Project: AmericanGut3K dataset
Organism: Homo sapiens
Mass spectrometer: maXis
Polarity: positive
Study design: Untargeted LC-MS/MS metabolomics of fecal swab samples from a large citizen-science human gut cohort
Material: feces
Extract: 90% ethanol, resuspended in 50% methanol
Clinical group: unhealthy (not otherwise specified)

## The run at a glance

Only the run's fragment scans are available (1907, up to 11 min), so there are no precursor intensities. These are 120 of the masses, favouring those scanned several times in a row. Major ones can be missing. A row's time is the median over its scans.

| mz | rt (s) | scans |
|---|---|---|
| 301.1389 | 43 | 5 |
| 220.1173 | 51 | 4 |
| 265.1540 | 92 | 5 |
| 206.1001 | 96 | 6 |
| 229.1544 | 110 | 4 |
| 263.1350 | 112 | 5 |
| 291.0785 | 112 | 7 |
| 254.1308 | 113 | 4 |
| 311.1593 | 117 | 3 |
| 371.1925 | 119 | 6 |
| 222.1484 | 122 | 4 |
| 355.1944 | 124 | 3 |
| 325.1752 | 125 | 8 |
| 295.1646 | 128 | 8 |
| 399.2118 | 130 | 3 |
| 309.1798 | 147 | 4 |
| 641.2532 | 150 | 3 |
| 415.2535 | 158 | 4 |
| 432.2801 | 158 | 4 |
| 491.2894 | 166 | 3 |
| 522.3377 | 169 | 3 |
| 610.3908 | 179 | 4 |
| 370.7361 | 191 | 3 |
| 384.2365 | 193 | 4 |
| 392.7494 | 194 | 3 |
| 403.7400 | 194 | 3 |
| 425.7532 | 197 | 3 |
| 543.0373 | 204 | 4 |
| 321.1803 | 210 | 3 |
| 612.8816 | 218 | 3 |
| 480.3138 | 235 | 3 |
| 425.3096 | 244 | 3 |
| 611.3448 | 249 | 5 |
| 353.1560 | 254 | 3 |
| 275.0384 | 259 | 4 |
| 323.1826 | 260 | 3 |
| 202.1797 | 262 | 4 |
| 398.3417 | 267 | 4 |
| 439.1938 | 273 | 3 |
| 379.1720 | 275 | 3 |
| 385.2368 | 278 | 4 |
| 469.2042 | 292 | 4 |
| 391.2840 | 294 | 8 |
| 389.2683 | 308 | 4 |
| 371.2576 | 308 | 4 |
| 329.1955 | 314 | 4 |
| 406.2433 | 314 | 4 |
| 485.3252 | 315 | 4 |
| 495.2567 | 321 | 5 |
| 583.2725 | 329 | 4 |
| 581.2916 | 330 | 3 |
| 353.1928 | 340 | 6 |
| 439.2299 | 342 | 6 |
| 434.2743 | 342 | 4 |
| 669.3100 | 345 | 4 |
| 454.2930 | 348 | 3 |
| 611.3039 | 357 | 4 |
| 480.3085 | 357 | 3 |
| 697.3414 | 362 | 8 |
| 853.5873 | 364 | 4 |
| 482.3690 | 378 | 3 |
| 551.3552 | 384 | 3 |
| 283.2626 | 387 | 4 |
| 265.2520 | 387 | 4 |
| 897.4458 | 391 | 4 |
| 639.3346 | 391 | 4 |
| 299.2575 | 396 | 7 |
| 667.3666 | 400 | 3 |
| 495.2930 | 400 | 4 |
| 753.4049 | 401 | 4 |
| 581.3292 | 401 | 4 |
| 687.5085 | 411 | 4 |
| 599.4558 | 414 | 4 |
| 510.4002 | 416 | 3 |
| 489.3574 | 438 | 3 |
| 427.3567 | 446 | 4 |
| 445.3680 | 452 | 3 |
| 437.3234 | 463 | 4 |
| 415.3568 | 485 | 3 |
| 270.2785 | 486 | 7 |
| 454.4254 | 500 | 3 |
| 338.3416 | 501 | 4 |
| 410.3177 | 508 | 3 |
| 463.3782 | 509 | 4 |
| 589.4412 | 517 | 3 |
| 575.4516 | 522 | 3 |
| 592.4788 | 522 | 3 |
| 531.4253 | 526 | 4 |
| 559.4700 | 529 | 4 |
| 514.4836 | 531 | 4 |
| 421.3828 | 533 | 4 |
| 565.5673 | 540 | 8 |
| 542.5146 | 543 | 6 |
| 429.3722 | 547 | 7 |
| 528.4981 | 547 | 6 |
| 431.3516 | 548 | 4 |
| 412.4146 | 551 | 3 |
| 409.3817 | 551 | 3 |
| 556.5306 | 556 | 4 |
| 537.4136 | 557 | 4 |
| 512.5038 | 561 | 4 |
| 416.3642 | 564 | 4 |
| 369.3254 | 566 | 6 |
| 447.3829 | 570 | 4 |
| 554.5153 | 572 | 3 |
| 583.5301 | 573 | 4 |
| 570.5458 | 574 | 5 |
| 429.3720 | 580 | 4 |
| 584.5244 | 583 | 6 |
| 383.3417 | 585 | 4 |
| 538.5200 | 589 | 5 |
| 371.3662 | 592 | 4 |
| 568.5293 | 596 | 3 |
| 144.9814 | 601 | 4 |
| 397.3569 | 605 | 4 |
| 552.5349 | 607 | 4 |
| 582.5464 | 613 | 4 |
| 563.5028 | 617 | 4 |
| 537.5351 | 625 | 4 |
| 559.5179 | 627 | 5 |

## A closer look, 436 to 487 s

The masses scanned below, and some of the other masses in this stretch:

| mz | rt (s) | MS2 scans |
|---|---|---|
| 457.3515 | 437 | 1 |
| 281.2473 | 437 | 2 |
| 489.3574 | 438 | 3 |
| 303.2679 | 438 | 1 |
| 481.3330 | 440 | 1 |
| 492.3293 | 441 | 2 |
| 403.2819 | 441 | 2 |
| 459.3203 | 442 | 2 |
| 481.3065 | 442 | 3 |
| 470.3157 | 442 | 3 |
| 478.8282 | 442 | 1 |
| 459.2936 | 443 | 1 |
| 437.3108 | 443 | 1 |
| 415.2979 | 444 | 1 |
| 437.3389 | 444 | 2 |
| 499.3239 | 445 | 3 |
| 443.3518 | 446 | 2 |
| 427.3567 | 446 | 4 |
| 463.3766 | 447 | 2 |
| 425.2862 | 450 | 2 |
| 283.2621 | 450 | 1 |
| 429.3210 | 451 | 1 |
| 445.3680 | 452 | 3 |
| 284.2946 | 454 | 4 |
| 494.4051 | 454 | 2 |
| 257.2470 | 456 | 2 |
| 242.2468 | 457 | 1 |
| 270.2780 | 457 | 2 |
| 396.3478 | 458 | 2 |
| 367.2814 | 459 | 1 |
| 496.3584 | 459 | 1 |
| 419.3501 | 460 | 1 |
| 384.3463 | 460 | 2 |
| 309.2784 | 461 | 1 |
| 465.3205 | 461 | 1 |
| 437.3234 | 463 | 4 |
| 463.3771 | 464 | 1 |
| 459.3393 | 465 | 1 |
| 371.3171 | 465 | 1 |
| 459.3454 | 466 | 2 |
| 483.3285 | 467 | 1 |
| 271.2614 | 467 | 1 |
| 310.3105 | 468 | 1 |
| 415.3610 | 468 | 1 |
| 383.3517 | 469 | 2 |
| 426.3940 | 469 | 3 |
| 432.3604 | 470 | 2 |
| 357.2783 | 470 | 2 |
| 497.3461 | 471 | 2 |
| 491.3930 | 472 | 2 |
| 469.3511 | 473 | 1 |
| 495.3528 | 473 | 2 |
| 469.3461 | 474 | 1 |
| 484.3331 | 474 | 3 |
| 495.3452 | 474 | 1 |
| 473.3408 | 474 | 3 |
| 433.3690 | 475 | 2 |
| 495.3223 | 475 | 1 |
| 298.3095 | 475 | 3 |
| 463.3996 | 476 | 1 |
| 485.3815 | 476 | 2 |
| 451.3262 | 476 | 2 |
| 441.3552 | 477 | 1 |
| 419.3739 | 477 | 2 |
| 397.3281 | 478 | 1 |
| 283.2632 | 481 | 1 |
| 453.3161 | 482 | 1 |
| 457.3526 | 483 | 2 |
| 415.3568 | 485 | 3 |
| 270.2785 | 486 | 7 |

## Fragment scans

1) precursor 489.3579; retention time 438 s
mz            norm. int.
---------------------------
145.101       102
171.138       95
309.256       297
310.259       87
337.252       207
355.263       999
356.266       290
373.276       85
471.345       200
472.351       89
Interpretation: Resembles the [M+H]+ spectrum of a known compound (CC(CCC(=O)OCCCCC(O)CO)C1CCC2C3CCC4CC(O)CCC4(C)C3CC(=O)C12C, m/z 507.3680); the precursor differs by -H2O. Ion formula C30H49O5+. The link is tentative.
Assigned peaks:
  471.345 C30H47O4+
  355.263 C24H35O2+
  309.256 C23H33+
  145.101 C11H13+

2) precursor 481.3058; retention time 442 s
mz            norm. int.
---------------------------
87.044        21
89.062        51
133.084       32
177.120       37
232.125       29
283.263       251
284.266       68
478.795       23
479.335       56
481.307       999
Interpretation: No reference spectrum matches. No formula scored well. By mass alone: 87.044 C4H7O2+.

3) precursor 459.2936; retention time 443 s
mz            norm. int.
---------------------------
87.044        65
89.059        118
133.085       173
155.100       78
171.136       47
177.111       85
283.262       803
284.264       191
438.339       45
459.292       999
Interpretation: Tentative composition C24H43O8+. This scan alone may not settle the call. (p = 0.79).
Assigned peaks:
  459.292 C24H43O8+ precursor
  283.262 C18H35O2+
  177.111 C8H17O4+
  133.085 C6H13O3+
  89.059 C4H9O2+
  87.044 C4H7O2+

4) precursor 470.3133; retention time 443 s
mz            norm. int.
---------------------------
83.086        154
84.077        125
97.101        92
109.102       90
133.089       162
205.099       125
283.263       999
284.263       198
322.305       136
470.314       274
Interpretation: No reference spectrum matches. No formula scored well. By mass alone: 97.101 C7H13+, 83.086 C6H11+.

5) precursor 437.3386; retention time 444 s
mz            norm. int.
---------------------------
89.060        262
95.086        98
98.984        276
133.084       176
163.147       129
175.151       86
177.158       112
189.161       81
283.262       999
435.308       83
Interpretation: Tentative composition C30H45O2+. This scan alone may not settle the call. (p = 0.83).
Assigned peaks:
  283.262 C18H35O2+
  163.147 C12H19+

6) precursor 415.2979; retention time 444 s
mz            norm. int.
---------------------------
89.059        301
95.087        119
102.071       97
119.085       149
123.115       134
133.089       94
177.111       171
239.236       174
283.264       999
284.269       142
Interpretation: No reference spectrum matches. Tentative formulas, best first: C23H44O4P+ 0.09. By mass alone: 119.085 C9H11+, 89.059 C4H9O2+.

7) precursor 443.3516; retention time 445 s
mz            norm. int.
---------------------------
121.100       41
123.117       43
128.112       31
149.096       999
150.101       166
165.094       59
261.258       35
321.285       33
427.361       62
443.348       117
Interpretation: Composition C29H47O3+; not identified further. This scan alone may not settle the call. (p = 0.97).
Assigned peaks:
  443.348 C29H47O3+ precursor
  149.096 C10H13O+
  123.117 C9H15+

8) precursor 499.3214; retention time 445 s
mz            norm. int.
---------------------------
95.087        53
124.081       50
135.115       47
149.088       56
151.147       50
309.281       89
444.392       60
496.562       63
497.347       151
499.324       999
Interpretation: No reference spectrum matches. No formula scored well.

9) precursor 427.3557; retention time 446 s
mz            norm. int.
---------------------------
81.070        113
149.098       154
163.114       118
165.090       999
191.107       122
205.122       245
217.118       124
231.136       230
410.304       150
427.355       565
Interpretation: C29H47O2+; most likely C29H46O2 as [M+H]+. No structure assigned. (p = 0.83). Likely class: Prenol lipids.
Assigned peaks:
  427.355 C29H47O2+ precursor
  231.136 C15H19O2+
  205.122 C13H17O2+
  191.107 C12H15O2+
  165.090 C10H13O2+
  81.070 C6H9+
Ranked candidates for C29H46O2 [M+H]+:
  CC(C)=CCCC(C)=CCCC(C)CCCC1(C)CCc2c(C)c(O)c(C)c(C)c2O1: 0.20
  other: 0.80

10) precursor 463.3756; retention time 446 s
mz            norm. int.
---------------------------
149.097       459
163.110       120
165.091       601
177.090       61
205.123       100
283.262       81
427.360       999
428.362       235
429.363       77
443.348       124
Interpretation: Composition C29H51O4+; not identified further.

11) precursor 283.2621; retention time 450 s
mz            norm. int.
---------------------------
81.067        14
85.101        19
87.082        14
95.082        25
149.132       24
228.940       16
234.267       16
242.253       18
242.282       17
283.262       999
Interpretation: Composition C18H35O2+; not identified further. This scan alone may not settle the call.

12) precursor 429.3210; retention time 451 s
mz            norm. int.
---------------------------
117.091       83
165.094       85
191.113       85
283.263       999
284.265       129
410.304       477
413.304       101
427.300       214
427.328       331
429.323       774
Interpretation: Tentative composition C24H45O6+. (p = 0.61).
Assigned peaks:
  429.323 C24H45O6+ precursor
  410.304 C24H42O5+•
  283.263 C18H35O2+
  117.091 C6H13O2+

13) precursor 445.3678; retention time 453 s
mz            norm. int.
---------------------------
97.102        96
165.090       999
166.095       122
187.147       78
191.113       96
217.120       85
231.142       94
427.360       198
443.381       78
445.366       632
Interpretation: C29H49O3+; most likely C29H48O3 as [M+H]+. No structure assigned. (p = 0.71). Likely class: Prenol lipids.
Assigned peaks:
  445.366 C29H49O3+ precursor
  187.147 C14H19+
  165.090 C10H13O2+
  97.102 C7H13+

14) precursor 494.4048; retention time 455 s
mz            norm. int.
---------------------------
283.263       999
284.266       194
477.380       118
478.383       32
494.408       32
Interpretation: Composition C26H56NO7+; not identified further. Much of the strong signal is not assigned to this ion.

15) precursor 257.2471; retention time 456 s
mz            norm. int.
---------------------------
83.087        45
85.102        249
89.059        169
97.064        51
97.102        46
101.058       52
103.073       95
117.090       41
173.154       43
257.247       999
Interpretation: Composition C16H33O2+; not identified further.

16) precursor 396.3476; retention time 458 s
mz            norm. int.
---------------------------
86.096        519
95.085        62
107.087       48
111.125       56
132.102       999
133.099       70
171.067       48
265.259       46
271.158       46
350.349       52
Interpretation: Likely the lipid FA 18:1 amide of leucine (C24H45NO3, [M+H]+). (p = 0.78).
Assigned peaks:
  132.102 C6H14NO2+
  95.085 C7H11+
  86.096 C5H12N+

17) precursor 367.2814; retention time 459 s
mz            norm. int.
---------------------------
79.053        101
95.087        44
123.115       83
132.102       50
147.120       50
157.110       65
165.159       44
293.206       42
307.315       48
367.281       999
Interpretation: Tentative composition C22H39O4+. This scan alone may not settle the call.

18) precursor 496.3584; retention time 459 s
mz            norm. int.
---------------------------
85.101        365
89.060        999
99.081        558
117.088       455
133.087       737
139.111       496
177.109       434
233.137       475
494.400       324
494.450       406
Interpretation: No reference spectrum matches. No formula scored well. By mass alone: 99.081 C6H11O+, 89.060 C4H9O2+, 85.101 C6H13+.

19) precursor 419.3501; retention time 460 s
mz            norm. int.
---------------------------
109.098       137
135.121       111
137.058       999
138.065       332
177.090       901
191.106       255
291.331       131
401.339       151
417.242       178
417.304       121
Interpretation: C27H47O3+; most likely C27H46O3 as [M+H]+. No structure assigned. This scan alone may not settle the call. (p = 0.75).
Assigned peaks:
  401.339 C27H45O2+
  191.106 C12H15O2+
  177.090 C11H13O2+
  137.058 C8H9O2+
Ranked candidates for C27H46O3 [M+H]+:
  Cc1cc(O)cc2c1OC(C)(CCCC(C)CCCC(C)CCCC(C)CO)CC2: 0.16
  other: 0.84

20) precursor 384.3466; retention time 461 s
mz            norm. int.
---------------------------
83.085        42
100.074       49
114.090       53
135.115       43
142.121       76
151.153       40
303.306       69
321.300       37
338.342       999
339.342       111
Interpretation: C23H46NO3+; most likely C23H45NO3 as [M+H]+. No structure assigned. This scan alone may not settle the call. (p = 0.71).
Assigned peaks:
  338.342 C22H44NO+
  83.085 C6H11+

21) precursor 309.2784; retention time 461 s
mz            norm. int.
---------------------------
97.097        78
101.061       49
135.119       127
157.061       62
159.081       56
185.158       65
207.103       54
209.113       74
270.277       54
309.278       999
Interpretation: Composition C20H37O2+; not identified further. This scan alone may not settle the call.

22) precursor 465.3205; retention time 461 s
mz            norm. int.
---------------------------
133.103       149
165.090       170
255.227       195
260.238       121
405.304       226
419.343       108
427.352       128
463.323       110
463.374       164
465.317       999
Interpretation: Tentative composition C25H46NaO6+. This scan alone may not settle the call. Much of the strong signal is not assigned to this ion.

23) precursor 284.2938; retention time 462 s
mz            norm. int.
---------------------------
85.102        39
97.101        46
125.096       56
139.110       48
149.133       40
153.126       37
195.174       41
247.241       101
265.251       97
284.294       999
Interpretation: Composition C18H38NO+; not identified further. This scan alone may not settle the call.

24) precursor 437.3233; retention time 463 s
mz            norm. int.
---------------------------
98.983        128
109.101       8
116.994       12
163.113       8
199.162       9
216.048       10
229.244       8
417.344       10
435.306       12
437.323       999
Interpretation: Tentative composition C24H46NaO5+. This ion alone may not settle the call. (p = 0.58).
Assigned peaks:
  437.323 C24H46NaO5+ precursor
  109.101 C8H13+

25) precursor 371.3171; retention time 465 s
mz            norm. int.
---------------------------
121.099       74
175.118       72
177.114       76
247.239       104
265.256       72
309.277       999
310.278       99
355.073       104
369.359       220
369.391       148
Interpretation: Composition C22H43O4+; not identified further. This scan alone may not settle the call. (p = 0.91).
Assigned peaks:
  309.277 C20H37O2+

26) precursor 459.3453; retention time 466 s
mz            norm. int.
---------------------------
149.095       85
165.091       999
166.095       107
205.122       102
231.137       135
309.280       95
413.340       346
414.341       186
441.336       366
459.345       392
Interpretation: C29H47O4+; most likely C29H46O4 as [M+H]+. No structure assigned. (p = 0.87).
Assigned peaks:
  459.345 C29H47O4+ precursor
  441.336 C29H45O3+
  413.340 C28H45O2+
  309.280 C20H37O2+
  231.137 C15H19O2+
  205.122 C13H17O2+
  165.091 C10H13O2+
  149.095 C10H13O+

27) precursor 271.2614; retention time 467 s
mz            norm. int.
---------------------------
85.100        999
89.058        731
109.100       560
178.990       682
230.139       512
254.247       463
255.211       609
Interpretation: Tentative composition C17H35O2+. This scan alone may not settle the call.

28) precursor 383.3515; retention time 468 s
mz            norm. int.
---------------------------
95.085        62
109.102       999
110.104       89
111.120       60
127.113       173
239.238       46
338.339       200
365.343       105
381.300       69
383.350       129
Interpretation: Composition C24H47O3+; not identified further. This scan alone may not settle the call.

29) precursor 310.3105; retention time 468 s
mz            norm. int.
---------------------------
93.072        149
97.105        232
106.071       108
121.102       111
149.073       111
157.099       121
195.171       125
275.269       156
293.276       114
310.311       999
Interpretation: Composition C20H40NO+; not identified further. This scan alone may not settle the call.

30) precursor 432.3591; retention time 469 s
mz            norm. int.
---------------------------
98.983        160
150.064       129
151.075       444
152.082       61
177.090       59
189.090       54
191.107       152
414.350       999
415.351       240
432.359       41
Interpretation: Tentative composition C26H46N3O2+. This scan alone may not settle the call.

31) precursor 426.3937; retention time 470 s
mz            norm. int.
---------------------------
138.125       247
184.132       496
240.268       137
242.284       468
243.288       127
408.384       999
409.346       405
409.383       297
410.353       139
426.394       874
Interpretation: Composition C26H52NO3+; not identified further. This scan alone may not settle the call. (p = 0.95).
Assigned peaks:
  426.394 C26H52NO3+ precursor
  408.384 C26H50NO2+
  242.284 C16H36N+
  240.268 C16H34N+
  184.132 C10H18NO2+

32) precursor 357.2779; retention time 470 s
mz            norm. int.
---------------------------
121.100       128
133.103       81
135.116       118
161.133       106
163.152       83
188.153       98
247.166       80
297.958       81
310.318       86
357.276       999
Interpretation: Tentative composition C24H37O2+.

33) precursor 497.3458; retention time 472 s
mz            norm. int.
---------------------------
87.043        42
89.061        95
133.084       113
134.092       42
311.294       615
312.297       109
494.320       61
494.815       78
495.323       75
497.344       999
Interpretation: Tentative composition C26H50NaO7+. This ion alone may not settle the call. (p = 0.72).
Assigned peaks:
  497.344 C26H50NaO7+ precursor
  311.294 C20H39O2+
  87.043 C4H7O2+

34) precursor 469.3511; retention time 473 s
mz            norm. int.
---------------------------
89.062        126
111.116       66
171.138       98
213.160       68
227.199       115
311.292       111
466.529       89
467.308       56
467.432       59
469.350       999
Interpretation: Tentative composition C27H49O6+. This scan alone may not settle the call.

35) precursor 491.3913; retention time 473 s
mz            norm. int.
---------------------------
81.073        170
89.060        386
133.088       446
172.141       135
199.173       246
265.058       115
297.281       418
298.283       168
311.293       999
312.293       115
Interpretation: Composition C27H55O7+; not identified further. This scan alone may not settle the call.

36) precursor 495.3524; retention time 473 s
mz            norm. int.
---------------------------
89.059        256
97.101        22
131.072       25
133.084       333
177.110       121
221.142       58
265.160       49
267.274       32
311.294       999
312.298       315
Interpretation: Tentative composition C24H52N2O6P+. This scan alone may not settle the call. (p = 0.74).
Assigned peaks:
  311.294 C20H39O2+

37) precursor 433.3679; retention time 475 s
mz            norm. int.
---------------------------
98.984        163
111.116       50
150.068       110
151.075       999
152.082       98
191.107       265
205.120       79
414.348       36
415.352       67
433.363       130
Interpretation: C28H49O3+; most likely C28H48O3 as [M+H]+. No structure assigned. (p = 0.92). Likely class: Prenol lipids.
Assigned peaks:
  433.363 C28H49O3+ precursor
  191.107 C12H15O2+
  151.075 C9H11O2+
  150.068 C9H10O2+•
  111.116 C8H15+

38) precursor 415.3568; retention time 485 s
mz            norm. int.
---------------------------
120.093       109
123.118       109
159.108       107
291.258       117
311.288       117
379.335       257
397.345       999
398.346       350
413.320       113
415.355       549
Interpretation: Composition C28H47O2+; not identified further. (p = 0.98).
Assigned peaks:
  415.355 C28H47O2+ precursor
  397.345 C28H45O+
  379.335 C28H43+
  120.093 C9H12+•
Ranked candidates for C28H46O2 [M+H]+:
  zymosterol intermediate 1a, CC(C)=CCCC(C)C1CCC2C3=C(CCC21C)C1(C)CCC(O)C(CO)C1CC3: 0.14
  24-methylenecholest-4-ene-3beta,6beta-diol, C=C(CCC(C)C1CCC2C3CC(O)C4=CC(O)CCC4(C)C3CCC12C)C(C)C: 0.05
  CC(=CCCC(C)C1CCC2C3=C(CCC21C)C1(C)CCC(O)CC1CC3)CCO: 0.04
  other: 0.77

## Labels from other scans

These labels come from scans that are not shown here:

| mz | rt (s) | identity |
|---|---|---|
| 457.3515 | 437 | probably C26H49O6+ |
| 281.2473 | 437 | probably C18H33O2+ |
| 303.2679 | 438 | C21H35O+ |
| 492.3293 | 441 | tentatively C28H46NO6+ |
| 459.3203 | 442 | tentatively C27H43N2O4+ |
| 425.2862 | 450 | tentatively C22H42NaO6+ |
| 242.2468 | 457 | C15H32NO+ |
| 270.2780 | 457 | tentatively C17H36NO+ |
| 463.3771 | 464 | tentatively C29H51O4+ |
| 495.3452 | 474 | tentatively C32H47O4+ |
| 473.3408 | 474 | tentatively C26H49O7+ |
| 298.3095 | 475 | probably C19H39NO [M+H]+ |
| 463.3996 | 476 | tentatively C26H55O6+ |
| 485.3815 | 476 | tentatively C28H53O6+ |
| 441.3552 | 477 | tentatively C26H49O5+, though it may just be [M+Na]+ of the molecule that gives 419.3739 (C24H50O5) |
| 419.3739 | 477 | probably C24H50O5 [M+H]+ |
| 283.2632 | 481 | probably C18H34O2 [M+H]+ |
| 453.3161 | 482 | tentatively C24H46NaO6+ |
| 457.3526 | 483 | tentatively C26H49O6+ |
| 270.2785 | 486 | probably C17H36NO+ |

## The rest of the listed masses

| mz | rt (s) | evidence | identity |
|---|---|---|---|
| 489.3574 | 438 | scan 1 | C30H49O5+ |
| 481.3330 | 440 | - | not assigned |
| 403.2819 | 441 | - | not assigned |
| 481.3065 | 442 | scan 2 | not assigned |
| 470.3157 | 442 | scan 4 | not assigned |
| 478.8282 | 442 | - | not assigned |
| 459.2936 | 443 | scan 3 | tentatively C24H43O8+ |
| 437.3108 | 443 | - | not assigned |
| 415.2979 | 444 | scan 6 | not assigned |
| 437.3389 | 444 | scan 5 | tentatively C30H45O2+ |
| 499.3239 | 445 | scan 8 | not assigned |
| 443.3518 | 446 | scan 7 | probably C29H47O3+ |
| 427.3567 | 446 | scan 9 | probably C29H46O2 [M+H]+ |
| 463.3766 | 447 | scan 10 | probably C29H51O4+ |
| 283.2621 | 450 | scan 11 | probably C18H35O2+ |
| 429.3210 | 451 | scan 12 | tentatively C24H45O6+ |
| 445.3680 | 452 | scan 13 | probably C29H48O3 [M+H]+ |
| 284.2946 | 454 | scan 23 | probably C18H38NO+ |
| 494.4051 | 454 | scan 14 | probably C26H56NO7+ (the spectrum may be mixed) |
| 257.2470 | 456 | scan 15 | probably C16H33O2+ |
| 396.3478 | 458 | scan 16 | likely FA 18:1 amide of leucine, C24H45NO3 [M+H]+ |
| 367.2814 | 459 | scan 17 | tentatively C22H39O4+ |
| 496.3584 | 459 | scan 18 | not assigned |
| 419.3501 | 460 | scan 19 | probably C27H46O3 [M+H]+ |
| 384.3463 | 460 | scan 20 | probably C23H45NO3 [M+H]+ |
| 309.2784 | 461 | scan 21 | probably C20H37O2+ |
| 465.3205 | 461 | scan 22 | tentatively C25H46NaO6+ (the spectrum may be mixed) |
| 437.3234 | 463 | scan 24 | tentatively C24H46NaO5+ |
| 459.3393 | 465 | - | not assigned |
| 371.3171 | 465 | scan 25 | probably C22H43O4+ |
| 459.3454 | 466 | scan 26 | probably C29H46O4 [M+H]+ |
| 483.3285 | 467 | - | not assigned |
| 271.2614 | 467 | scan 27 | tentatively C17H35O2+ |
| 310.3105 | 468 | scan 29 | probably C20H40NO+ |
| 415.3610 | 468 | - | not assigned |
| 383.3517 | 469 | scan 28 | probably C24H47O3+ |
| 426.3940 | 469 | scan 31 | probably C26H52NO3+ |
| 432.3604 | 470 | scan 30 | tentatively C26H46N3O2+ |
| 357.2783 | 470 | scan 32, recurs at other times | tentatively C24H37O2+ (perhaps background, or a peak's tail) |
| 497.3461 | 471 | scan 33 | tentatively C26H50NaO7+ |
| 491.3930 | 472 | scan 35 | probably C27H55O7+ |
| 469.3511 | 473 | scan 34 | tentatively C27H49O6+ |
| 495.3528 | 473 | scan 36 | tentatively C24H52N2O6P+ |
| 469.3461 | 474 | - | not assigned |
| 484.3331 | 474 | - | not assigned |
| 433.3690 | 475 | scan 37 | probably C28H48O3 [M+H]+ |
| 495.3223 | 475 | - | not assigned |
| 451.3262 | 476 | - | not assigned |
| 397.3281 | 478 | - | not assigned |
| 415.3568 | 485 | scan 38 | C28H47O2+ |